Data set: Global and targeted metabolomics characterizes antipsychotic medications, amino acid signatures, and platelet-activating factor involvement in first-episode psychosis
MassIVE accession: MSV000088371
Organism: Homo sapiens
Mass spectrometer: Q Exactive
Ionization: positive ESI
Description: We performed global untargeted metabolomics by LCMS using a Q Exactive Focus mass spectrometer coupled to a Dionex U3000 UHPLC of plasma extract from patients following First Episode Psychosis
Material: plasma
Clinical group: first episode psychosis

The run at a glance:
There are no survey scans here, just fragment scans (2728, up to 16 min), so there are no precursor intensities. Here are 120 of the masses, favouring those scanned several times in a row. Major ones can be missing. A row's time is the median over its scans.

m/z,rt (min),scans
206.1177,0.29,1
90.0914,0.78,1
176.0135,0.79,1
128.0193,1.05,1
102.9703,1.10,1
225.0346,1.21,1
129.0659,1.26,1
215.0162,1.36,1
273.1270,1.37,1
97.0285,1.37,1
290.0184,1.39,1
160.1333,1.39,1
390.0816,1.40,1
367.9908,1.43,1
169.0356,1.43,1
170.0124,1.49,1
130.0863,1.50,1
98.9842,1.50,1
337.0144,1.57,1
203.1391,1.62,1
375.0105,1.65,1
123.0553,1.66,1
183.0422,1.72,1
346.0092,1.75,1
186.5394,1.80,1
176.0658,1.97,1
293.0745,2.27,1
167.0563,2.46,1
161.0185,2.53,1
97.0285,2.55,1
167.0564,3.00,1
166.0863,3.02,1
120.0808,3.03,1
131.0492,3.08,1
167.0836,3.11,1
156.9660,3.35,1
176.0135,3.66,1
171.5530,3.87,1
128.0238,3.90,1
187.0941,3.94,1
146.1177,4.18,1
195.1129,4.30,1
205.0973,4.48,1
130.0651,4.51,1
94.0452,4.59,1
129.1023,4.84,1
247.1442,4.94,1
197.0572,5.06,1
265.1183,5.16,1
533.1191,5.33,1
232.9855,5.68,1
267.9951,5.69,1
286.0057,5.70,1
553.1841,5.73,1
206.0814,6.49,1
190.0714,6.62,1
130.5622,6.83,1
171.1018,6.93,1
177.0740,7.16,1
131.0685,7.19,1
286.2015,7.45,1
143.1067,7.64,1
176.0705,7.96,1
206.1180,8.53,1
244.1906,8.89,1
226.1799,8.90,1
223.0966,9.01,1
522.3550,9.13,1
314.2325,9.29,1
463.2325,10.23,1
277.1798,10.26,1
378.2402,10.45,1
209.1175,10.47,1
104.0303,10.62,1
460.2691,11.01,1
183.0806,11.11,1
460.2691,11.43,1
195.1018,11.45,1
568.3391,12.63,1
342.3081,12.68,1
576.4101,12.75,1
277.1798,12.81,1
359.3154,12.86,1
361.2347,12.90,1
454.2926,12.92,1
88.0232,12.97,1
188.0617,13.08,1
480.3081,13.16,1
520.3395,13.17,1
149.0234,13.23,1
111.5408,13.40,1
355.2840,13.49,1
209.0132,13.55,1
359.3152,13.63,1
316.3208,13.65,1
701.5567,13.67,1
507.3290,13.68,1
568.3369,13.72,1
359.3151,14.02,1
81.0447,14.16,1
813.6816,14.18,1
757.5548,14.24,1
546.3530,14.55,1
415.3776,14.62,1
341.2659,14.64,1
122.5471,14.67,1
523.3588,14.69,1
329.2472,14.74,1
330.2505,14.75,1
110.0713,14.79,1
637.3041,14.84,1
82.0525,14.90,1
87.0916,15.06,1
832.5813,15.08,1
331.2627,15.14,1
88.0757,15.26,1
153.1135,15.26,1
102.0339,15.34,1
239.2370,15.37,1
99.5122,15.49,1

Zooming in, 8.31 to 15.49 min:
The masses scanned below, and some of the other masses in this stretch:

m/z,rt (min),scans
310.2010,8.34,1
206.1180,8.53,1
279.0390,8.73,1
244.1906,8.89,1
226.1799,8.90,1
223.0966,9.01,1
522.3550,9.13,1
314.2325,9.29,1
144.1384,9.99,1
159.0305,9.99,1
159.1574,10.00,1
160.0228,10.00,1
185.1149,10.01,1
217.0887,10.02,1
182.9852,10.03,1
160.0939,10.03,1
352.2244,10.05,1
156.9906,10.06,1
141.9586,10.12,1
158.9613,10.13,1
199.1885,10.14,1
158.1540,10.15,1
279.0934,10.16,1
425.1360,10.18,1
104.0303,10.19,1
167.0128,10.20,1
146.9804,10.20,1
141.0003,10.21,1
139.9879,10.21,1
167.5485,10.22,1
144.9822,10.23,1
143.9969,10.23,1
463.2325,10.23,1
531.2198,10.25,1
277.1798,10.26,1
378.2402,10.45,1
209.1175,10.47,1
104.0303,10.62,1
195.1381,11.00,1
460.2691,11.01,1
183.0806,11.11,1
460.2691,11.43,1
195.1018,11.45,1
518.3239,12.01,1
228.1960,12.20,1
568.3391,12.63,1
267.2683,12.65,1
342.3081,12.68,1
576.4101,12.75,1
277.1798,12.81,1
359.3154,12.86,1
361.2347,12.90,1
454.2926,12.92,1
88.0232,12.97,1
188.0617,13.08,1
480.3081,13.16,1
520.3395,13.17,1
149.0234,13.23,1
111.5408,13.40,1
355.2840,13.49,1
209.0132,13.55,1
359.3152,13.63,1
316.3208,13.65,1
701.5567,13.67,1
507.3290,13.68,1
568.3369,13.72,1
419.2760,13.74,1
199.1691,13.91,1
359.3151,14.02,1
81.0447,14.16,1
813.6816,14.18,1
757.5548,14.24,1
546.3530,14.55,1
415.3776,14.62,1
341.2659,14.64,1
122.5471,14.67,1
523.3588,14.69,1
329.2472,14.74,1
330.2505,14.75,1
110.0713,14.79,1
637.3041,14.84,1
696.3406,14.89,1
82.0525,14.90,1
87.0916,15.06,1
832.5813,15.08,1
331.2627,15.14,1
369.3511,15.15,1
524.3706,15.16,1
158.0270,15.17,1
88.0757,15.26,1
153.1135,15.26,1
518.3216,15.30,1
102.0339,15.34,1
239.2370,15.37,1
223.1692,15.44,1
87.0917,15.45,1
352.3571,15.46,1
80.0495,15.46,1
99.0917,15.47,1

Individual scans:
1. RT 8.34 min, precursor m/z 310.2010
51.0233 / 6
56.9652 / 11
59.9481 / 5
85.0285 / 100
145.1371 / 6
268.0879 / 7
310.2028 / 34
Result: Tentative composition C17H28NO4+.
Assigned peaks: 51.0233 C4H3+; 85.0285 C4H5O2+; 310.2028 C17H28NO4+ precursor

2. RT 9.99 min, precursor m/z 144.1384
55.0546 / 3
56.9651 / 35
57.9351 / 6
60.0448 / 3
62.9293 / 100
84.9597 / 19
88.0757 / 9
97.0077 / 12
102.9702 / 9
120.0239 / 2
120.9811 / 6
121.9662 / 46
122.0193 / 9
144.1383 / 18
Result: Ion formula C8H18NO+; adduct and structure open. Some main peaks are unassigned, so the spectrum may be mixed.

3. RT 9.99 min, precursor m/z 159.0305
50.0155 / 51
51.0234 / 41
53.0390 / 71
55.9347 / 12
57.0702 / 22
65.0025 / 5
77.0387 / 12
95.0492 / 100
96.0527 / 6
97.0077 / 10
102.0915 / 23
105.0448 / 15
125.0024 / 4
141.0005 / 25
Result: Ion formula C6H8NO2S+; adduct and structure open. Class: Benzene and substituted derivatives. The selected precursor is its M+1 isotope peak.

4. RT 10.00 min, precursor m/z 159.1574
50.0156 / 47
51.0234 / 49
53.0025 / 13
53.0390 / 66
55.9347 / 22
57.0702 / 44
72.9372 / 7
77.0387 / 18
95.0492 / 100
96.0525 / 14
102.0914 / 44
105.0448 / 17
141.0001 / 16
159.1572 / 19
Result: Unassigned.

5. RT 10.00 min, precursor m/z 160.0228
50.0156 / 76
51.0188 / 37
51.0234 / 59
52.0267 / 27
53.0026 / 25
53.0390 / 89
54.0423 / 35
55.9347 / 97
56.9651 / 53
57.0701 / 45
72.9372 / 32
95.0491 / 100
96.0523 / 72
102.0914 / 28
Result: Unassigned.

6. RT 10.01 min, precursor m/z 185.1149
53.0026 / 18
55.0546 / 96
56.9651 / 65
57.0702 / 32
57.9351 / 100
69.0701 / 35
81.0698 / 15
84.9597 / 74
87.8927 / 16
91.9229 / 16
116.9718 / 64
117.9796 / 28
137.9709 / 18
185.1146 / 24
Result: Tentative composition C8H18NaO3+. A better scan would help confirm this.

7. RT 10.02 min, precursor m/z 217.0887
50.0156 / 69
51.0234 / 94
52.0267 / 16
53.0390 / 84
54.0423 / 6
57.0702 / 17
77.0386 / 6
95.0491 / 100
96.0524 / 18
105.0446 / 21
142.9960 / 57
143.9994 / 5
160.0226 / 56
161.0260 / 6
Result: Ranked ion formulas (unconfirmed): C10H17O3S+, score 0.18. Fragments with one fitting formula: 95.0491 C6H7O+, 57.0702 C4H9+, 53.0390 C4H5+, 51.0234 C4H3+.

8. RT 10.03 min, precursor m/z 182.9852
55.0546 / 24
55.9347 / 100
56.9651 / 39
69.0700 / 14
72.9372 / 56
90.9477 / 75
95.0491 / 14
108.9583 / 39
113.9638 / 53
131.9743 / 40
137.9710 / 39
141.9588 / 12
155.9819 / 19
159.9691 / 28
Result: Likely inorganic or metal-containing ion.

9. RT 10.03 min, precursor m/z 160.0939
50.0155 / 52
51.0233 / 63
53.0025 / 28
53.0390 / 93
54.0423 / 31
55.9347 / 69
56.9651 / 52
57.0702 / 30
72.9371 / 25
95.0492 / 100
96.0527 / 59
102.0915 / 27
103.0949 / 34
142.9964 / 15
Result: Unknown.

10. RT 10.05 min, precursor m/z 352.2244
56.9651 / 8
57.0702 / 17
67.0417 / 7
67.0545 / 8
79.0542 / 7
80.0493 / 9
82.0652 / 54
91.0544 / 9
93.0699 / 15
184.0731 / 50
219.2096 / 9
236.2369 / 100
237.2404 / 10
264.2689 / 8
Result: Ion formula C16H35NO5P+; adduct and structure open. Class: Organic phosphoric acids and derivatives.
Assigned peaks: 57.0702 C4H9+; 67.0545 C5H7+; 79.0542 C6H7+; 80.0493 C5H6N+; 82.0652 C5H8N+; 91.0544 C7H7+; 93.0699 C7H9+; 184.0731 C5H15NO4P+

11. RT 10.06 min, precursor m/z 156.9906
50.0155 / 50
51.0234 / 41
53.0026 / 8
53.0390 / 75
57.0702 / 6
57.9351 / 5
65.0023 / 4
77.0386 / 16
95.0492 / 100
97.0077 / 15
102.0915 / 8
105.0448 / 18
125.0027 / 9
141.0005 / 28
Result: Unknown.

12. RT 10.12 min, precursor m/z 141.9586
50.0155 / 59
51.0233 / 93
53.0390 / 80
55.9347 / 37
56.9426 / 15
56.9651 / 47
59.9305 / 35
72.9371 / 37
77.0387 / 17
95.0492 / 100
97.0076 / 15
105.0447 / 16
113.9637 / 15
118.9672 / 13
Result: Reads as iron adduct ion (FeC3H4NO2+).

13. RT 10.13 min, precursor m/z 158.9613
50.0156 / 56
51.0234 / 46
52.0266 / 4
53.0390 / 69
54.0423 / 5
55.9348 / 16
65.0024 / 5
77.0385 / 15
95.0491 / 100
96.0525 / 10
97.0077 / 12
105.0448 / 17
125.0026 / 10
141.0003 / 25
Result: Unassigned.

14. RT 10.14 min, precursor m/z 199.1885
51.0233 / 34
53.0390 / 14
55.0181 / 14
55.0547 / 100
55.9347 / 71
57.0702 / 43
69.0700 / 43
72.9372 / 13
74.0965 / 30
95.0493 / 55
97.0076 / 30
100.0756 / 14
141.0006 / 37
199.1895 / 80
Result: Likely formula C12H23NO ([M+H]+, ion C12H24NO+). The selected precursor is its M+1 isotope peak.

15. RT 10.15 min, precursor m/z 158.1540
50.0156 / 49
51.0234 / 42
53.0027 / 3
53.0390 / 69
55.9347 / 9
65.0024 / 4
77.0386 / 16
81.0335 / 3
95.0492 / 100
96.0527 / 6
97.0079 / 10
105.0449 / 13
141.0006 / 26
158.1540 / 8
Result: Tentative composition C9H20NO+. The call may need more than this one scan.

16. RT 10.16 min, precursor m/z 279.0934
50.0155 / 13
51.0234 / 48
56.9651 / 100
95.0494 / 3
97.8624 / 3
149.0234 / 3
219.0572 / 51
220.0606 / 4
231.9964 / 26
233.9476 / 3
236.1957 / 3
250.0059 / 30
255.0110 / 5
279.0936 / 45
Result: Ion formula C18H16OP+; adduct and structure open. Some main peaks are unassigned, so the spectrum may be mixed.

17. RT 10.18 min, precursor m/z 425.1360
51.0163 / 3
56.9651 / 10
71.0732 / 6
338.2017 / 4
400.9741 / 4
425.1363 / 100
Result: Tentative composition C22H26KO6+. Another ion of the same compound would help confirm this.

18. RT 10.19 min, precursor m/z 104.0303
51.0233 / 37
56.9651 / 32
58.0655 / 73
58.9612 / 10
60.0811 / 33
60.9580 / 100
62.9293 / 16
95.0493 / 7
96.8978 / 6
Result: No annotation.

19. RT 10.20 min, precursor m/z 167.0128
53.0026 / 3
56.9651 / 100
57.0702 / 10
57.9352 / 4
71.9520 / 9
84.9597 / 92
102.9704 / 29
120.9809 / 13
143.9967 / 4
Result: Likely inorganic or metal-containing ion.

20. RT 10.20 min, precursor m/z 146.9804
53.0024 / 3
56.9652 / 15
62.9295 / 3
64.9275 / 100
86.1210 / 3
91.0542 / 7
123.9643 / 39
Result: Likely inorganic or metal-containing ion.

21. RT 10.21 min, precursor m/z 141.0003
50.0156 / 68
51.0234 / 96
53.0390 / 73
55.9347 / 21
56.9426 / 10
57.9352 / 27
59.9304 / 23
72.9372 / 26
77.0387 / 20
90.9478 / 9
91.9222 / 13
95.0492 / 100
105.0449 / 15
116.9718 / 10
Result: Ion formula C6H5O2S+; adduct and structure open. Class: Benzene and substituted derivatives.
Assigned peaks: 50.0156 C4H2+•; 51.0234 C4H3+ (C2H2O2S lost); 53.0390 C4H5+ (C2O2S lost); 77.0387 C6H5+ (O2S lost)

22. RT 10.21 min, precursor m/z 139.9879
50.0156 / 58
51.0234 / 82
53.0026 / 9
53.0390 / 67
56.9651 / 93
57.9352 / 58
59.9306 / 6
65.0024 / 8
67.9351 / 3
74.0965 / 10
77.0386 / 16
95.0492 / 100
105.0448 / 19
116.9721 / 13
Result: No confident match or formula.

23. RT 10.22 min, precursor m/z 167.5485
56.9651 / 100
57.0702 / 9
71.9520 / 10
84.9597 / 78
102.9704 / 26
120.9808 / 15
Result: Likely inorganic or metal-containing ion.

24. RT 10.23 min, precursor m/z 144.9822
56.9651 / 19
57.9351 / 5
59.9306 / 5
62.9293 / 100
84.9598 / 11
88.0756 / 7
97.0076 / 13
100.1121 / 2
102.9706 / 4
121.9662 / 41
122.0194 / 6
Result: Likely inorganic or metal-containing ion.

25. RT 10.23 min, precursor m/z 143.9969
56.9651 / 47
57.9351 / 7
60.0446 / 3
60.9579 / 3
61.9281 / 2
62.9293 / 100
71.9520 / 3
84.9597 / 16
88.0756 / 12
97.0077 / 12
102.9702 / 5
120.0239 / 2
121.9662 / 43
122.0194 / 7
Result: Likely inorganic or metal-containing ion.

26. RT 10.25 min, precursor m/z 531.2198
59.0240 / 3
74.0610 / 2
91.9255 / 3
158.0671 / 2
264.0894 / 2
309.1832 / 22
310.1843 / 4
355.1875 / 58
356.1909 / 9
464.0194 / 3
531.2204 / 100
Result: Ion formula C26H36NaO10+; adduct and structure open. A better scan would help confirm this.
Assigned peaks: 309.1832 C19H26NaO2+; 355.1875 C20H28NaO4+; 531.2204 C26H36NaO10+ precursor

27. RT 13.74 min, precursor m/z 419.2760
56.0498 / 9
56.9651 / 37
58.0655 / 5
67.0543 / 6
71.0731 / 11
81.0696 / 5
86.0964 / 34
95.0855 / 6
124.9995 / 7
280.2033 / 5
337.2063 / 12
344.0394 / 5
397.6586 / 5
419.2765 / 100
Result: Fragments with one fitting formula: 95.0855 C7H11+, 86.0964 C5H12N+, 81.0696 C6H9+, 67.0543 C5H7+, 58.0655 C3H8N+, 56.0498 C3H6N+.

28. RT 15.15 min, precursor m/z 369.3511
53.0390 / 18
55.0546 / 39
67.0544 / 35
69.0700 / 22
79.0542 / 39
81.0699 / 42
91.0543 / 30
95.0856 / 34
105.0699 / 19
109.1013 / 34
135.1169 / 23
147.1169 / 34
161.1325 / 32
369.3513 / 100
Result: Ion formula C27H45+; adduct and structure open. Class: Steroids and steroid derivatives.
Assigned peaks: 53.0390 C4H5+; 55.0546 C4H7+; 67.0544 C5H7+; 69.0700 C5H9+; 79.0542 C6H7+; 81.0699 C6H9+; 91.0543 C7H7+; 95.0856 C7H11+; 105.0699 C8H9+; 109.1013 C8H13+; 135.1169 C10H15+; 147.1169 C11H15+; 161.1325 C12H17+; 369.3513 C27H45+ precursor

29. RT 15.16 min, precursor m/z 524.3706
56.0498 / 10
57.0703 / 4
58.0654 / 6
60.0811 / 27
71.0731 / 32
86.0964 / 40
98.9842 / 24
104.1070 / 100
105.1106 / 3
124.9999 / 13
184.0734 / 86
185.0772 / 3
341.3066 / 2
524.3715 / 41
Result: Level 3: LPC 18:0 | C26H54NO7P | [M+H]+. Branching and the place of the chain on the backbone are not determined.
Assigned peaks: 56.0498 C3H6N+; 57.0703 C4H9+; 58.0654 C3H8N+; 60.0811 C3H10N+; 86.0964 C5H12N+; 98.9842 H4O4P+; 104.1070 C5H14NO+; 124.9999 C2H6O4P+; 184.0734 C5H15NO4P+; 524.3715 C26H55NO7P+ precursor

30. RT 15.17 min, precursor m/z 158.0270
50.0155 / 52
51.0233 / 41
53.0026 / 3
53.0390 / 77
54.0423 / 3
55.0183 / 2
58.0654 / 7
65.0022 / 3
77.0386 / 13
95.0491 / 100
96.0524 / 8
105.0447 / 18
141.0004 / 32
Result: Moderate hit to Benzenesulfonamide, N=S(=O)(O)c1ccccc1; C6H7NO2S as [M+H]+. The formula is firmer than the structure.
Assigned peaks: 50.0155 C4H2+•; 51.0233 C4H3+; 53.0390 C4H5+; 55.0183 C3H3O+; 65.0022 C4HO+ (C2H7NOS lost); 77.0386 C6H5+ (H3NO2S lost); 95.0491 C6H7O+ (HNOS lost)

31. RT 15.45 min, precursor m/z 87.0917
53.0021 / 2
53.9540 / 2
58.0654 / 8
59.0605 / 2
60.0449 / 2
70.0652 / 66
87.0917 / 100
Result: [M+H]+ of C4H10N2; best candidate, uncertain: Piperazine, C1CNCCN1.
Candidates for C4H10N2 [M+H]+, with the chance of each: 69% Piperazine, C1CNCCN1; 4% pyrrolidin-3-amine, NC1CCNC1; 27% not listed
Assigned peaks: 58.0654 C3H8N+ (CH3N lost); 70.0652 C4H8N+ (NH3 lost); 87.0917 C4H11N2+ precursor

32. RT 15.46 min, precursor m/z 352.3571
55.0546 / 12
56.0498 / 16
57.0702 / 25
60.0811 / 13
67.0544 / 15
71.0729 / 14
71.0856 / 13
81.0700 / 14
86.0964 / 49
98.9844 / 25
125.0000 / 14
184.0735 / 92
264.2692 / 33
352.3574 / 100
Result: Fragments with one fitting formula: 86.0964 C5H12N+, 81.0700 C6H9+, 71.0856 C5H11+, 67.0544 C5H7+, 60.0811 C3H10N+, 57.0702 C4H9+, 56.0498 C3H6N+, 55.0546 C4H7+.

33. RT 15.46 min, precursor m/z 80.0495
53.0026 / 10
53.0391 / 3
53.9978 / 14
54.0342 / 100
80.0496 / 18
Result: Ion formula C5H6N+; adduct and structure open. A better scan would help confirm this.
Assigned peaks: 54.0342 C3H4N+ (C2H2 lost); 80.0496 C5H6N+ precursor

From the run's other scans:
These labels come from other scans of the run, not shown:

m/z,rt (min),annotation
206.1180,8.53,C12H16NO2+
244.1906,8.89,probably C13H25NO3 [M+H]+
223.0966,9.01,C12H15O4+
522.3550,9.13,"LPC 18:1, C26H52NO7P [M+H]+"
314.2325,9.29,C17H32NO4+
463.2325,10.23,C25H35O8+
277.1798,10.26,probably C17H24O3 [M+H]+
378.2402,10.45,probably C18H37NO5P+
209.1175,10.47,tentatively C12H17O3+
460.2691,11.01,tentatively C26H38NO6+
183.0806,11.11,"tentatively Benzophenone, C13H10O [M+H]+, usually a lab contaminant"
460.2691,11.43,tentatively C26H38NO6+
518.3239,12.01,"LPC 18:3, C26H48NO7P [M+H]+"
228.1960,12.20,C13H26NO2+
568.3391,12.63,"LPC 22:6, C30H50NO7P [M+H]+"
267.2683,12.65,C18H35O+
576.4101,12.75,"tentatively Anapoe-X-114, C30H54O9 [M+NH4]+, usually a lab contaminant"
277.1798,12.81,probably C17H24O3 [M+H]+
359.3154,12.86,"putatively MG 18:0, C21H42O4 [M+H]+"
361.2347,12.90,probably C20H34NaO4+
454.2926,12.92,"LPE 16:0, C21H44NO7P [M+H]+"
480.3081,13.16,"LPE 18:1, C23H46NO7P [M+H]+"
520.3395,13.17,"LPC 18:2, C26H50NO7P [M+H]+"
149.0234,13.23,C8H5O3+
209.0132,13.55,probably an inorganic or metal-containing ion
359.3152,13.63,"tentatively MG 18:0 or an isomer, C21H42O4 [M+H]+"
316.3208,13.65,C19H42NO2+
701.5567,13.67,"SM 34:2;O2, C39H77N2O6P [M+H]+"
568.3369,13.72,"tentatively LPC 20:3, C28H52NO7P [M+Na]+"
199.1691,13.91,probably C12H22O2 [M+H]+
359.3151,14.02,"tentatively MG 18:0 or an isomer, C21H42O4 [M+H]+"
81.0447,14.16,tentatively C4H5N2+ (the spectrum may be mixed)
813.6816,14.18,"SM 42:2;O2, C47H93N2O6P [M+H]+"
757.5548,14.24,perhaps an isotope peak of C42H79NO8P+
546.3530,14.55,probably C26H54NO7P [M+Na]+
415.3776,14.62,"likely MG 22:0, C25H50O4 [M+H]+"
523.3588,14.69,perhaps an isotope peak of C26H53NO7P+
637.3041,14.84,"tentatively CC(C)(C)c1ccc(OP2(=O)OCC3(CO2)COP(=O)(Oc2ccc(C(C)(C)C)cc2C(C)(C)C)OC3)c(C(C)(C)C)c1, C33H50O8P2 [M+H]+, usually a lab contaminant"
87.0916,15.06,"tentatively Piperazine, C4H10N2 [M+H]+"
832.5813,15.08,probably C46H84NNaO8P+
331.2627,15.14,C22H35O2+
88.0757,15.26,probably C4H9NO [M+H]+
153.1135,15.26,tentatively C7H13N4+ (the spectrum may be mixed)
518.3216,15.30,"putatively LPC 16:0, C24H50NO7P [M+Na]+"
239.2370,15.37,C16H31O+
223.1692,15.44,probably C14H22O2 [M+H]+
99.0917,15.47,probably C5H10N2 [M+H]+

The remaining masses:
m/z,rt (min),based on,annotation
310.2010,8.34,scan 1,tentatively C17H28NO4+
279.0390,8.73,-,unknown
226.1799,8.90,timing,probably [M+H-H2O]+ of the molecule that gives 244.1906 (C13H25NO3)
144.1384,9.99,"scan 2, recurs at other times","probably C8H18NO+ (the spectrum may be mixed) (perhaps background, or a peak's tail)"
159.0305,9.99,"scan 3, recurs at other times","perhaps an isotope peak of C6H8NO2S+ (perhaps background, or a peak's tail)"
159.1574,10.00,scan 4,unknown
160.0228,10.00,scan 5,unknown
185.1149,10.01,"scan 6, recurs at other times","tentatively C8H18NaO3+ (perhaps background, or a peak's tail)"
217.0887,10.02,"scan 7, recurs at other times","unknown (perhaps background, or a peak's tail)"
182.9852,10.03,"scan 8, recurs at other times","probably an inorganic or metal-containing ion (perhaps background, or a peak's tail)"
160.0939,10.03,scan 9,unknown
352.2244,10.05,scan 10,C16H35NO5P+
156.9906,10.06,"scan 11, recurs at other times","unknown (perhaps background, or a peak's tail)"
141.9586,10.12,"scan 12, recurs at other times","probably an iron adduct ion (perhaps background, or a peak's tail)"
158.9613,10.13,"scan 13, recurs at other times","unknown (perhaps background, or a peak's tail)"
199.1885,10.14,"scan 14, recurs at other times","perhaps an isotope peak of C12H24NO+ (perhaps background, or a peak's tail)"
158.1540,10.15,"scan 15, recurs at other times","tentatively C9H20NO+ (perhaps background, or a peak's tail)"
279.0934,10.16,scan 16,probably C18H16OP+ (the spectrum may be mixed)
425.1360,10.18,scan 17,tentatively C22H26KO6+
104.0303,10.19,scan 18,unknown
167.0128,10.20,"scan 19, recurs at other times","probably an inorganic or metal-containing ion (perhaps background, or a peak's tail)"
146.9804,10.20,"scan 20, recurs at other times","probably an inorganic or metal-containing ion (perhaps background, or a peak's tail)"
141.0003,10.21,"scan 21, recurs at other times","C6H5O2S+ (perhaps background, or a peak's tail)"
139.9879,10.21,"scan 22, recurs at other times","unknown (perhaps background, or a peak's tail)"
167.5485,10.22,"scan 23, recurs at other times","probably an inorganic or metal-containing ion (perhaps background, or a peak's tail)"
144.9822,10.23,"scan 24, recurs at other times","probably an inorganic or metal-containing ion (perhaps background, or a peak's tail)"
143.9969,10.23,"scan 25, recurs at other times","probably an inorganic or metal-containing ion (perhaps background, or a peak's tail)"
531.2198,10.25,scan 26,probably C26H36NaO10+
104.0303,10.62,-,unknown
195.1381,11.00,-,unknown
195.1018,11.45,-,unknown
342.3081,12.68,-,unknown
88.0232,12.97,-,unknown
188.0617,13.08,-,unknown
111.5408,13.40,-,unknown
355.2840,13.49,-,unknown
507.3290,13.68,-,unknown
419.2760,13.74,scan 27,unknown
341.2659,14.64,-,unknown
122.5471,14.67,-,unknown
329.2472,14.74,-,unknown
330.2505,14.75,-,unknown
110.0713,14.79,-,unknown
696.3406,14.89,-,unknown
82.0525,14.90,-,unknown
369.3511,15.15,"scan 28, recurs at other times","C27H45+ (perhaps background, or a peak's tail)"
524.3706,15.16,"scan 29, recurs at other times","LPC 18:0, C26H54NO7P [M+H]+ (perhaps background, or a peak's tail)"
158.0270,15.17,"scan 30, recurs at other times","tentatively Benzenesulfonamide or an isomer, C6H7NO2S [M+H]+ (perhaps background, or a peak's tail)"
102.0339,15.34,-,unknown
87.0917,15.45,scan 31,"tentatively Piperazine, C4H10N2 [M+H]+"
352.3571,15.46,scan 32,unknown
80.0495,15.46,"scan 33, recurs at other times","probably C5H6N+ (perhaps background, or a peak's tail)"

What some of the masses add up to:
- At 8.89 min, 2 masses probably come from one molecule, C13H25NO3: 244.1906 [M+H]+ and 226.1799 [M+H-H2O]+.